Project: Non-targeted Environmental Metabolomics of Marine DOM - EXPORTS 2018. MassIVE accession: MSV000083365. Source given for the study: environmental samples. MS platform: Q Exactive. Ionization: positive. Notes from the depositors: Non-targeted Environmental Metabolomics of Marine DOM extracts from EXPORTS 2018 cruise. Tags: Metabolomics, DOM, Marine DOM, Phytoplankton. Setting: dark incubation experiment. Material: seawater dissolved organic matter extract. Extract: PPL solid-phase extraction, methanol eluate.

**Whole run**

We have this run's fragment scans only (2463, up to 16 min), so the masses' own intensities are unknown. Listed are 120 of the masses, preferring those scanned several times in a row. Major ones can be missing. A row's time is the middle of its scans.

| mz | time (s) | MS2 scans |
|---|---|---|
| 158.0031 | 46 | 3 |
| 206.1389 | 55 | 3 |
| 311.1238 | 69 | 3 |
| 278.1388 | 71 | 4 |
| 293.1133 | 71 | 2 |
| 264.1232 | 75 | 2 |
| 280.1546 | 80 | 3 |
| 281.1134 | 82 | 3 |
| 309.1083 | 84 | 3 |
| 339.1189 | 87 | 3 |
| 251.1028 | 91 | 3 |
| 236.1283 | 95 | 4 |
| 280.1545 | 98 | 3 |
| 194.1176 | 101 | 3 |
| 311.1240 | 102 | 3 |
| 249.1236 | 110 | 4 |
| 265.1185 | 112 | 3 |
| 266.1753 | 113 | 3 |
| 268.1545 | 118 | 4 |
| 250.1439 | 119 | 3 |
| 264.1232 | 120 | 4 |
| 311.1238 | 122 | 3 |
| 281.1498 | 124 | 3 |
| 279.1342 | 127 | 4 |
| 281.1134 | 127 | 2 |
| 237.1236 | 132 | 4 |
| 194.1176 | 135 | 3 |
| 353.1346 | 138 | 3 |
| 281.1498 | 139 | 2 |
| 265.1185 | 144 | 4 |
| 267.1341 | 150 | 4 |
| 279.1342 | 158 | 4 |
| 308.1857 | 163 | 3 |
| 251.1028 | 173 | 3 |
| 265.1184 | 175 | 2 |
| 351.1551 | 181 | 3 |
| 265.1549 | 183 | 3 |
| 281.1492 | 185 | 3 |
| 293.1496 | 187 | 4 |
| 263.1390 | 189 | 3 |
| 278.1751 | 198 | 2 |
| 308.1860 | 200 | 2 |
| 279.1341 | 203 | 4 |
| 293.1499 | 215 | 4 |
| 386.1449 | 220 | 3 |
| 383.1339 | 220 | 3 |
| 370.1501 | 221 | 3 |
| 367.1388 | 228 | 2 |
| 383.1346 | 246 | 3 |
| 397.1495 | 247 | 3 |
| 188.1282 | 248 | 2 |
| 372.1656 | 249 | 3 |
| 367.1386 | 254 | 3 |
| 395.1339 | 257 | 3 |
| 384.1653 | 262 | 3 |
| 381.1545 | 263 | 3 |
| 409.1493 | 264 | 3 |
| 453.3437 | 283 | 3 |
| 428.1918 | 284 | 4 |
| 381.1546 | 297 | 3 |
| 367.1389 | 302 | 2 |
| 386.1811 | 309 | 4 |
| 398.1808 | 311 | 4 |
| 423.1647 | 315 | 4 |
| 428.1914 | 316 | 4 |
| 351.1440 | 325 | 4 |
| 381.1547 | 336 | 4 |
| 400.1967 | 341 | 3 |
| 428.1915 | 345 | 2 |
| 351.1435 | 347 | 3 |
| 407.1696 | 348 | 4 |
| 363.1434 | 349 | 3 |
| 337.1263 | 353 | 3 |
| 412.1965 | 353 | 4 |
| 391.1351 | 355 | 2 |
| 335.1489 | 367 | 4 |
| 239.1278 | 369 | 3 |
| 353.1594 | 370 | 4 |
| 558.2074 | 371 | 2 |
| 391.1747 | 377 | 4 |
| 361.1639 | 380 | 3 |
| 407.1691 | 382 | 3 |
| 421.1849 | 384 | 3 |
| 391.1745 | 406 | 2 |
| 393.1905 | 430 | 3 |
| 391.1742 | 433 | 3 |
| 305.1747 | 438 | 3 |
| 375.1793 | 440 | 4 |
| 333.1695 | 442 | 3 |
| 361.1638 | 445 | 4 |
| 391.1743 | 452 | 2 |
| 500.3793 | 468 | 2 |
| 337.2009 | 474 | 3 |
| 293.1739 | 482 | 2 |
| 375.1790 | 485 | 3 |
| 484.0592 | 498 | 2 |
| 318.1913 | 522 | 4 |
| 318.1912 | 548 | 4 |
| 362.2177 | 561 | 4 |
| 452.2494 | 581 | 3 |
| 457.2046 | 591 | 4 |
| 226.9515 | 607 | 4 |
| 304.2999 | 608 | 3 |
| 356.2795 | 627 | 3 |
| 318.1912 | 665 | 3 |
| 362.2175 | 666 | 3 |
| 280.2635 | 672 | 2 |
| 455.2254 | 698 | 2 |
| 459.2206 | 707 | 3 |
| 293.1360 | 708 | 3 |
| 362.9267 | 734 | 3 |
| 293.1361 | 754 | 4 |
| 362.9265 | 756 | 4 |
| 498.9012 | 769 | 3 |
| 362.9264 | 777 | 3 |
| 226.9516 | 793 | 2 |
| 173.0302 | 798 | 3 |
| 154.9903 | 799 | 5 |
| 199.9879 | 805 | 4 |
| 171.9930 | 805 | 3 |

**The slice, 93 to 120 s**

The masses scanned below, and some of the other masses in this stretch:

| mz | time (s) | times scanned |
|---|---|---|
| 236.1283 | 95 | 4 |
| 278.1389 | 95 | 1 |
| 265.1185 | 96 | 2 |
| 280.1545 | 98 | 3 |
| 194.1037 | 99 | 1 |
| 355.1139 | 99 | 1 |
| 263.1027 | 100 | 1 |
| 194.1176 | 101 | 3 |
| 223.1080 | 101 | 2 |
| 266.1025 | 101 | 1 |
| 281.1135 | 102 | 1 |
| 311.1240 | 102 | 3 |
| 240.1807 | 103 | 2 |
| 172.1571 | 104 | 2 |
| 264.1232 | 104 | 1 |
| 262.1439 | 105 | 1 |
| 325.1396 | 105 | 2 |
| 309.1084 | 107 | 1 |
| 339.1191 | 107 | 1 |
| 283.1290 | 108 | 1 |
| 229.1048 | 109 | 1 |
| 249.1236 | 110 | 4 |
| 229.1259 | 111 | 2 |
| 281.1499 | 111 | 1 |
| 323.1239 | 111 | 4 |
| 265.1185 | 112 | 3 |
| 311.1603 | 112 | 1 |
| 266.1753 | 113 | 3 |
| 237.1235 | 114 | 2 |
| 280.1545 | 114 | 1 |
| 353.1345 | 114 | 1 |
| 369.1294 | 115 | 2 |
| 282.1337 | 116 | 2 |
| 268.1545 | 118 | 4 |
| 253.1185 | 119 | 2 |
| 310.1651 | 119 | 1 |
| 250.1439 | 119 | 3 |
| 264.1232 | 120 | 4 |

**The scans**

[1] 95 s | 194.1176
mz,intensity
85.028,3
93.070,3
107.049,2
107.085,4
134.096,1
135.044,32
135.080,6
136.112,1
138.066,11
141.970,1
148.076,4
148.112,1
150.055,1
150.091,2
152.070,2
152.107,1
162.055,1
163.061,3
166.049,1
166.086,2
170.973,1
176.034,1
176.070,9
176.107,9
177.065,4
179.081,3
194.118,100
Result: C11H16NO2+; most likely C11H15NO2 as [M+H]+. No structure assigned. Confidence 0.82.
Peak formulas, by exact mass: 85.028 = C4H5O2+; 93.070 = C7H9+; 107.049 = C7H7O+; 107.085 = C8H11+; 135.044 = C8H7O2+; 135.080 = C9H11O+; 148.076 = C9H10NO+; 150.091 = C9H12NO+; 152.070 = C8H10NO2+; 166.086 = C9H12NO2+; 176.107 = C11H14NO+; 194.118 = C11H16NO2+ precursor

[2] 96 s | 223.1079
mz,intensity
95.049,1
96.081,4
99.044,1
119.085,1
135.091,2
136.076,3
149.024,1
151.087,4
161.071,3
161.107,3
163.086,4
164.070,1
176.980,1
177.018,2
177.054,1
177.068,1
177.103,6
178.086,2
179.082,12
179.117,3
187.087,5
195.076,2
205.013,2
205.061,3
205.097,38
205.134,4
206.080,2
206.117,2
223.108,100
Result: Composition C11H15N2O3+; not identified further. Confidence 1.00.
Peak formulas, by exact mass: 96.081 = C6H10N+; 135.091 = C8H11N2+; 136.076 = C8H10NO+; 151.087 = C8H11N2O+; 161.071 = C9H9N2O+; 161.107 = C10H13N2+; 163.086 = C9H11N2O+; 177.103 = C10H13N2O+; 178.086 = C10H12NO2+; 179.082 = C9H11N2O2+; 187.087 = C11H11N2O+; 195.076 = C9H11N2O3+; 205.097 = C11H13N2O2+; 206.080 = C11H12NO3+; 223.108 = C11H15N2O3+ precursor

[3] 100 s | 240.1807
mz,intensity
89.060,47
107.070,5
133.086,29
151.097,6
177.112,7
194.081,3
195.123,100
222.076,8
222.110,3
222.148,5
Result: C10H26NO5+; most likely C10H22O5 as [M+NH4]+. No structure assigned. Confidence 0.94.
Peak formulas, by exact mass: 89.060 = C4H9O2+; 107.070 = C4H11O3+; 151.097 = C6H15O4+; 177.112 = C8H17O4+; 195.123 = C8H19O5+
Candidates for C10H22O5 [M+NH4]+, with the chance of each: 3,6,9,12-Tetraoxatetradecan-1-ol, CCOCCOCCOCCOCCO: 0.43; other: 0.57

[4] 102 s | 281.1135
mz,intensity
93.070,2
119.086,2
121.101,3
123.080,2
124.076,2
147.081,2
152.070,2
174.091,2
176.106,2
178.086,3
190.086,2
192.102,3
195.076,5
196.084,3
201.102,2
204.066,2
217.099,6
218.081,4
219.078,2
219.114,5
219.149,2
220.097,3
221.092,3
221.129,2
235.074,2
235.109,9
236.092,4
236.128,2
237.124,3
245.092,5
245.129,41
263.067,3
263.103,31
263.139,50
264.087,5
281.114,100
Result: Composition C13H17N2O5+; not identified further. This scan alone may not settle the call.

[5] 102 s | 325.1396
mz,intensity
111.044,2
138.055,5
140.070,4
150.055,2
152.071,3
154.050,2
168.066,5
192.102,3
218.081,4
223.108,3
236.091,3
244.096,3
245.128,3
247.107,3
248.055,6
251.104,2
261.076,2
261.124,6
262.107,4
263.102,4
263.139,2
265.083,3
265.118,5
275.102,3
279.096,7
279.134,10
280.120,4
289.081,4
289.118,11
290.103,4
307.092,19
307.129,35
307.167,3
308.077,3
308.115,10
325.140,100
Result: C15H21N2O6+; most likely C15H20N2O6 as [M+H]+. No structure assigned. Confidence 0.73.
Peak formulas, by exact mass: 111.044 = C6H7O2+; 138.055 = C7H8NO2+; 140.070 = C7H10NO2+; 150.055 = C8H8NO2+; 152.071 = C8H10NO2+; 154.050 = C7H8NO3+; 168.066 = C8H10NO3+; 192.102 = C11H14NO2+; 218.081 = C12H12NO3+; 223.108 = C11H15N2O3+; 244.096 = C14H14NO3+; 245.128 = C14H17N2O2+; 247.107 = C13H15N2O3+; 248.055 = C12H10NO5+; 251.104 = C12H15N2O4+; 261.076 = C14H13O5+; 261.124 = C14H17N2O3+; 262.107 = C14H16NO4+; 263.102 = C13H15N2O4+; 263.139 = C14H19N2O3+; 265.083 = C12H13N2O5+; 265.118 = C13H17N2O4+; 275.102 = C14H15N2O4+; 279.134 = C14H19N2O4+; 289.118 = C15H17N2O4+; 290.103 = C15H16NO5+; 307.129 = C15H19N2O5+; 325.140 = C15H21N2O6+ precursor

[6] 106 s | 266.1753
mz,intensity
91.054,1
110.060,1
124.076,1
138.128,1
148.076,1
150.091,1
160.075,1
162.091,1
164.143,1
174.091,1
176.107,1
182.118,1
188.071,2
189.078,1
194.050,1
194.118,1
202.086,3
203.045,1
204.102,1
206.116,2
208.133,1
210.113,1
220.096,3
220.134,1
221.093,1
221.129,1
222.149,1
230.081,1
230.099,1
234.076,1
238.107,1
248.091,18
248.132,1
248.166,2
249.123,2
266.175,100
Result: Composition C15H24NO3+; not identified further.

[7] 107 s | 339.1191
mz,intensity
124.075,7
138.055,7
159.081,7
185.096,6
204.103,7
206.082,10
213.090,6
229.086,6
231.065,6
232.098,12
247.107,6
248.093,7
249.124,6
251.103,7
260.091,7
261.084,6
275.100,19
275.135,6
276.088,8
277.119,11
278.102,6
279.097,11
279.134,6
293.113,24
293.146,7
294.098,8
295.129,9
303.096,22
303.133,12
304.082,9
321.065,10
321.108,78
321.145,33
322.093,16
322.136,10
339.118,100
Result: C15H19N2O7+; most likely C15H18N2O7 as [M+H]+. No structure assigned. Confidence 0.87.
Peak formulas, by exact mass: 124.075 = C7H10NO+; 138.055 = C7H8NO2+; 159.081 = C11H11O+; 185.096 = C13H13O+; 204.103 = C12H14NO2+; 206.082 = C11H12NO3+; 229.086 = C14H13O3+; 231.065 = C13H11O4+; 232.098 = C13H14NO3+; 247.107 = C13H15N2O3+; 248.093 = C13H14NO4+; 249.124 = C13H17N2O3+; 251.103 = C12H15N2O4+; 260.091 = C14H14NO4+; 275.100 = C11H17NO7+•; 276.088 = C14H14NO5+; 277.119 = C14H17N2O4+; 278.102 = C14H16NO5+; 279.097 = C13H15N2O5+; 293.113 = C14H17N2O5+; 294.098 = C14H16NO6+; 295.129 = C14H19N2O5+; 304.082 = C15H14NO6+; 321.108 = C15H17N2O6+; 322.093 = C15H16NO7+; 339.118 = C15H19N2O7+ precursor

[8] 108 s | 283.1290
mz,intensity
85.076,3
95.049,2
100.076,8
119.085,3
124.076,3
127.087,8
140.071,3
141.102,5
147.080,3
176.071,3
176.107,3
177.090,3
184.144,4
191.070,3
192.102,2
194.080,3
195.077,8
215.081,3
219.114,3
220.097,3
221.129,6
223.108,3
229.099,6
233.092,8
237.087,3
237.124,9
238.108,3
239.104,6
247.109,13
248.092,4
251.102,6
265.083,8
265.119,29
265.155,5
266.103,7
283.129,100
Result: Composition C13H19N2O5+; not identified further. Confidence 1.00.
Peak formulas, by exact mass: 85.076 = C4H9N2+; 95.049 = C6H7O+; 100.076 = C5H10NO+; 119.085 = C9H11+; 124.076 = C7H10NO+; 127.087 = C6H11N2O+; 140.071 = C7H10NO2+; 141.102 = C7H13N2O+; 147.080 = C10H11O+; 176.071 = C10H10NO2+; 176.107 = C11H14NO+; 191.070 = C11H11O3+; 192.102 = C11H14NO2+; 194.080 = C10H12NO3+; 195.077 = C9H11N2O3+; 215.081 = C12H11N2O2+; 219.114 = C12H15N2O2+; 220.097 = C12H14NO3+; 221.129 = C12H17N2O2+; 223.108 = C11H15N2O3+; 233.092 = C12H13N2O3+; 237.087 = C11H13N2O4+; 237.124 = C12H17N2O3+; 238.108 = C12H16NO4+; 239.104 = C11H15N2O4+; 248.092 = C13H14NO4+; 251.102 = C12H15N2O4+; 265.119 = C13H17N2O4+; 266.103 = C13H16NO5+; 283.129 = C13H19N2O5+ precursor

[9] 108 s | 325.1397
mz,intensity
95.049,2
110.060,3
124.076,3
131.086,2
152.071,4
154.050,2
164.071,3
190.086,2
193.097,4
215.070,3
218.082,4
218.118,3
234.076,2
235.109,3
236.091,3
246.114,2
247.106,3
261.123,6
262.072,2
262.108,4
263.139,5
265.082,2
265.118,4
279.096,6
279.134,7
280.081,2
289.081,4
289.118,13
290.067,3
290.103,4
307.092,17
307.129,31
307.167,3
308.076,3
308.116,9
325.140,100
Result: C15H21N2O6+; most likely C15H20N2O6 as [M+H]+. No structure assigned. Confidence 0.73.
Peak formulas, by exact mass: 95.049 = C6H7O+; 110.060 = C6H8NO+; 124.076 = C7H10NO+; 131.086 = C10H11+; 152.071 = C8H10NO2+; 154.050 = C7H8NO3+; 164.071 = C9H10NO2+; 190.086 = C11H12NO2+; 193.097 = C10H13N2O2+; 215.070 = C13H11O3+; 218.082 = C12H12NO3+; 218.118 = C13H16NO2+; 234.076 = C12H12NO4+; 235.109 = C12H15N2O3+; 236.091 = C12H14NO4+; 261.123 = C14H17N2O3+; 262.108 = C14H16NO4+; 263.139 = C14H19N2O3+; 265.082 = C12H13N2O5+; 265.118 = C13H17N2O4+; 279.134 = C14H19N2O4+; 280.081 = C13H14NO6+; 289.118 = C15H17N2O4+; 290.103 = C15H16NO5+; 307.129 = C15H19N2O5+; 325.140 = C15H21N2O6+ precursor

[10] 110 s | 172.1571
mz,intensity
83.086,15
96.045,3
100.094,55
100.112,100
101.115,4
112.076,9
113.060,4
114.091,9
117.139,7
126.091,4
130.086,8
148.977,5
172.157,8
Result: Low-mass fragments fit 117.139 C6H17N2+, 114.091 C6H12NO+, 100.112 C6H14N+. No formula scored well. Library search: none.

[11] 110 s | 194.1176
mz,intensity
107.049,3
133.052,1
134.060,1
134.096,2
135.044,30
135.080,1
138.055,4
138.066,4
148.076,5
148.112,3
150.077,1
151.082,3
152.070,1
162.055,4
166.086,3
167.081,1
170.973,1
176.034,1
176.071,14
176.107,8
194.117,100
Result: C11H16NO2+; most likely C11H15NO2 as [M+H]+. No structure assigned. This scan alone may not settle the call. Confidence 0.78.
Peak formulas, by exact mass: 107.049 = C7H7O+; 134.060 = C8H8NO+; 134.096 = C9H12N+; 135.044 = C8H7O2+; 138.055 = C7H8NO2+; 148.076 = C9H10NO+; 148.112 = C10H14N+; 166.086 = C9H12NO2+; 176.107 = C11H14NO+; 194.117 = C11H16NO2+ precursor

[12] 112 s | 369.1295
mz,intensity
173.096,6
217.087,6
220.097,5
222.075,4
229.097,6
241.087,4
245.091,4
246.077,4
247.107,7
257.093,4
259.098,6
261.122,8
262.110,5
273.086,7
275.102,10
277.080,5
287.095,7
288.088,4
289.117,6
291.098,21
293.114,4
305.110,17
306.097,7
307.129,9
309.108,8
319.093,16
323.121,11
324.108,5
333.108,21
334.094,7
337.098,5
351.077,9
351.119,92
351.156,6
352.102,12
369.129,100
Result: C16H21N2O8+; most likely C16H20N2O8 as [M+H]+. No structure assigned. Confidence 0.83.
Peak formulas, by exact mass: 173.096 = C12H13O+; 217.087 = C13H13O3+; 220.097 = C12H14NO3+; 222.075 = C11H12NO4+; 229.097 = C13H13N2O2+; 241.087 = C15H13O3+; 245.091 = C13H13N2O3+; 246.077 = C13H12NO4+; 257.093 = C14H13N2O3+; 289.117 = C15H17N2O4+; 291.098 = C14H15N2O5+; 293.114 = C14H17N2O5+; 305.110 = C12H19NO8+•; 306.097 = C15H16NO6+; 307.129 = C15H19N2O5+; 309.108 = C14H17N2O6+; 319.093 = C15H15N2O6+; 324.108 = C15H18NO7+; 333.108 = C16H17N2O6+; 351.119 = C16H19N2O7+; 352.102 = C16H18NO8+; 369.129 = C16H21N2O8+ precursor

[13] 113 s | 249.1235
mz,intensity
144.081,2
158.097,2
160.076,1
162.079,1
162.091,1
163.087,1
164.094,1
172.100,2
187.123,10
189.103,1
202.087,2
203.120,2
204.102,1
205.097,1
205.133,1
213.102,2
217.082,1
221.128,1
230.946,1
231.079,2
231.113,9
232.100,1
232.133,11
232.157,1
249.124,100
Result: C13H17N2O3+; most likely C13H16N2O3 as [M+H]+. No structure assigned. Confidence 0.89.
Peak formulas, by exact mass: 144.081 = C10H10N+; 158.097 = C11H12N+; 160.076 = C10H10NO+; 162.091 = C10H12NO+; 163.087 = C9H11N2O+; 172.100 = C11H12N2+•; 187.123 = C12H15N2+; 189.103 = C11H13N2O+; 202.087 = C12H12NO2+; 204.102 = C12H14NO2+; 205.097 = C11H13N2O2+; 205.133 = C12H17N2O+; 213.102 = C13H13N2O+; 221.128 = C12H17N2O2+; 231.113 = C13H15N2O2+; 249.124 = C13H17N2O3+ precursor

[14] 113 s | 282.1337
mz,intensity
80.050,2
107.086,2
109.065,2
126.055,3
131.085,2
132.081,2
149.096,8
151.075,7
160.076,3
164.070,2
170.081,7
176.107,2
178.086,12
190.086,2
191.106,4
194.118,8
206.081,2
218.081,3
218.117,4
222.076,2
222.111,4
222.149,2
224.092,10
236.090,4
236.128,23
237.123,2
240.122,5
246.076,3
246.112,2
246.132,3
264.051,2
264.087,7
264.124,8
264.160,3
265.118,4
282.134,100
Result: C14H20NO5+; most likely C14H19NO5 as [M+H]+. No structure assigned. Confidence 0.91.
Peak formulas, by exact mass: 80.050 = C5H6N+; 107.086 = C8H11+; 109.065 = C7H9O+; 126.055 = C6H8NO2+; 131.085 = C10H11+; 132.081 = C9H10N+; 149.096 = C10H13O+; 151.075 = C9H11O2+; 160.076 = C10H10NO+; 164.070 = C9H10NO2+; 170.081 = C8H12NO3+; 176.107 = C11H14NO+; 178.086 = C10H12NO2+; 190.086 = C11H12NO2+; 191.106 = C12H15O2+; 194.118 = C11H16NO2+; 206.081 = C11H12NO3+; 218.081 = C12H12NO3+; 218.117 = C13H16NO2+; 222.076 = C11H12NO4+; 224.092 = C11H14NO4+; 236.128 = C13H18NO3+; 240.122 = C12H18NO4+; 246.112 = C14H16NO3+; 264.124 = C14H18NO4+; 282.134 = C14H20NO5+ precursor
Candidates for C14H19NO5 [M+H]+, with the chance of each: CC(=O)C=CC=C(C)C1CNC(C(=O)O)C1CC(=O)O (in silico): 0.22; other: 0.78

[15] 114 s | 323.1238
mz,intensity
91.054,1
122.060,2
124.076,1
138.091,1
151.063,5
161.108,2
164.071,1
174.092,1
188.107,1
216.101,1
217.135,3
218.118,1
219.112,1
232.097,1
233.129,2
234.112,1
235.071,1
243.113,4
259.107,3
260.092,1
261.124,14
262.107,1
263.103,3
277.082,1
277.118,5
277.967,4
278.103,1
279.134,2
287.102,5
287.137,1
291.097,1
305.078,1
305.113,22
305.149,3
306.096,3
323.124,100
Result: Composition C15H19N2O6+; not identified further. Confidence 0.99.
Peak formulas, by exact mass: 122.060 = C7H8NO+; 124.076 = C7H10NO+; 151.063 = C8H9NO2+•; 161.108 = C10H13N2+; 164.071 = C9H10NO2+; 216.101 = C13H14NO2+; 217.135 = C13H17N2O+; 218.118 = C13H16NO2+; 219.112 = C12H15N2O2+; 233.129 = C13H17N2O2+; 234.112 = C13H16NO3+; 235.071 = C11H11N2O4+; 243.113 = C14H15N2O2+; 259.107 = C14H15N2O3+; 260.092 = C14H14NO4+; 261.124 = C14H17N2O3+; 262.107 = C14H16NO4+; 263.103 = C13H15N2O4+; 277.082 = C13H13N2O5+; 277.118 = C14H17N2O4+; 278.103 = C14H16NO5+; 279.134 = C14H19N2O4+; 287.102 = C15H15N2O4+; 291.097 = C14H15N2O5+; 305.113 = C15H17N2O5+; 306.096 = C15H16NO6+; 323.124 = C15H19N2O6+ precursor

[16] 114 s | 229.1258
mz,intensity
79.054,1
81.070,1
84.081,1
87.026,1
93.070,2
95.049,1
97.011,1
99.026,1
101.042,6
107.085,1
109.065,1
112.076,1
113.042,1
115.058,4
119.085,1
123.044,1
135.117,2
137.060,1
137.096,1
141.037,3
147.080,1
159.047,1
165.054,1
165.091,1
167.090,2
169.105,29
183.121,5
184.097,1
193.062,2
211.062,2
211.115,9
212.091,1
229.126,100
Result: Composition C12H21O2S+; not identified further. Confidence 0.99.
Peak formulas, by exact mass: 81.070 = C6H9+; 87.026 = C4H7S+; 93.070 = C7H9+; 101.042 = C5H9S+; 107.085 = C8H11+; 109.065 = C7H9O+; 113.042 = C6H9S+; 115.058 = C6H11S+; 135.117 = C10H15+; 141.037 = C7H9OS+; 159.047 = C7H11O2S+; 165.091 = C10H13O2+; 167.090 = C10H15S+; 169.105 = C10H17S+; 211.115 = C12H19OS+; 229.126 = C12H21O2S+ precursor

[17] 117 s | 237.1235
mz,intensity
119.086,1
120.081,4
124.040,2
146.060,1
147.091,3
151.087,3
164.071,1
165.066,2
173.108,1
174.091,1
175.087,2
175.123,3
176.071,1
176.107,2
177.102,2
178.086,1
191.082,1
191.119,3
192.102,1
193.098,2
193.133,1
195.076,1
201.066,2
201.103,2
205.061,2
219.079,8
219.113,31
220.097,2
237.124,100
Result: Tentative composition C12H17N2O3+. Confidence 0.76.
Peak formulas, by exact mass: 120.081 = C8H10N+; 124.040 = C6H6NO2+; 146.060 = C9H8NO+; 147.091 = C9H11N2+; 151.087 = C8H11N2O+; 165.066 = C8H9N2O2+; 173.108 = C11H13N2+; 174.091 = C11H12NO+; 175.087 = C10H11N2O+; 175.123 = C11H15N2+; 176.071 = C10H10NO2+; 176.107 = C11H14NO+; 177.102 = C10H13N2O+; 192.102 = C11H14NO2+; 193.098 = C10H13N2O2+; 201.103 = C12H13N2O+; 219.113 = C12H15N2O2+; 220.097 = C12H14NO3+; 237.124 = C12H17N2O3+ precursor

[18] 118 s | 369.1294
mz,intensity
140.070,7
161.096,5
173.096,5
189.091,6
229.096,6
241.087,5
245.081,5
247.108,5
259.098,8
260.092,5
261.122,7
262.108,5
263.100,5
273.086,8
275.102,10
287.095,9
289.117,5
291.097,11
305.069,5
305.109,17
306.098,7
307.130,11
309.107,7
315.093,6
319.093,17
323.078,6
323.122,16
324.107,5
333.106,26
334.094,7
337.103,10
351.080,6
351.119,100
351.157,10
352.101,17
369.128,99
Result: Composition C16H21N2O8+; not identified further. Confidence 0.94.
Peak formulas, by exact mass: 140.070 = C7H10NO2+; 161.096 = C11H13O+; 173.096 = C12H13O+; 189.091 = C12H13O2+; 241.087 = C15H13O3+; 245.081 = C14H13O4+; 247.108 = C13H15N2O3+; 260.092 = C14H14NO4+; 262.108 = C14H16NO4+; 275.102 = C14H15N2O4+; 291.097 = C14H15N2O5+; 306.098 = C15H16NO6+; 307.130 = C15H19N2O5+; 309.107 = C14H17N2O6+; 319.093 = C15H15N2O6+; 324.107 = C15H18NO7+; 337.103 = C15H17N2O7+; 351.119 = C16H19N2O7+; 369.128 = C16H21N2O8+ precursor

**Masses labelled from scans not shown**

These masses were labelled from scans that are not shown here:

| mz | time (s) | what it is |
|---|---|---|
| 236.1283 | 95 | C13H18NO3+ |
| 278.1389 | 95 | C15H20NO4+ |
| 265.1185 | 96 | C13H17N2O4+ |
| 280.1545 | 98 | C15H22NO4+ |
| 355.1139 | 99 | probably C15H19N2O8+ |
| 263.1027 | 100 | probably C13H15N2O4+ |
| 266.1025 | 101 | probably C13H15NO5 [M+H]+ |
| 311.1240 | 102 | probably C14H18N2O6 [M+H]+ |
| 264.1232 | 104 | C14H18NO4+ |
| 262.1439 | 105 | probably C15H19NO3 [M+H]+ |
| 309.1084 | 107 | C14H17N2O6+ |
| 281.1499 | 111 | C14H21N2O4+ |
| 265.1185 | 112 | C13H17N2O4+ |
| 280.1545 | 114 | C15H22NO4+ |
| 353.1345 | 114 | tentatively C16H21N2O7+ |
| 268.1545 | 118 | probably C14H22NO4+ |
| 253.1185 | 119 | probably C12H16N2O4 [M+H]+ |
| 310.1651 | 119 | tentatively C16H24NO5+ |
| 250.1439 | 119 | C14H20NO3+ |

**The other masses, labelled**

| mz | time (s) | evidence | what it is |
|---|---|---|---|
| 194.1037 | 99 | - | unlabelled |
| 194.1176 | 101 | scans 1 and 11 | probably C11H15NO2 [M+H]+ |
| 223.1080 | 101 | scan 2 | C11H15N2O3+ |
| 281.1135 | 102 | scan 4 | probably C13H17N2O5+ |
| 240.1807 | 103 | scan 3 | probably C10H22O5 [M+NH4]+ |
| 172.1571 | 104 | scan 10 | unlabelled |
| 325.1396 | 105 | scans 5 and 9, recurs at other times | probably C15H20N2O6 [M+H]+ (perhaps background, or a peak's tail) |
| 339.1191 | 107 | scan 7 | probably C15H18N2O7 [M+H]+ |
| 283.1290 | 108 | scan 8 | C13H19N2O5+ |
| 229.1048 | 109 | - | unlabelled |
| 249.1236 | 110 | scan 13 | probably C13H16N2O3 [M+H]+ |
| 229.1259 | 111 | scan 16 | C12H21O2S+ |
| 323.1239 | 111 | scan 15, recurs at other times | C15H19N2O6+ (perhaps background, or a peak's tail) |
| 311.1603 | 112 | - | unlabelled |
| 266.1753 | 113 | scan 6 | probably C15H24NO3+ |
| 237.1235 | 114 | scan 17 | tentatively C12H17N2O3+ |
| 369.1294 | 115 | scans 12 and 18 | probably C16H20N2O8 [M+H]+ |
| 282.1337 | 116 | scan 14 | probably C14H19NO5 [M+H]+ |
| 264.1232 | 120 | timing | probably [M+H-H2O]+ of the molecule that gives 282.1337 (C14H19NO5) |

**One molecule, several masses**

- At 116 s, 2 masses probably come from one molecule, C14H19NO5: 282.1337 [M+H]+ and 264.1232 [M+H-H2O]+.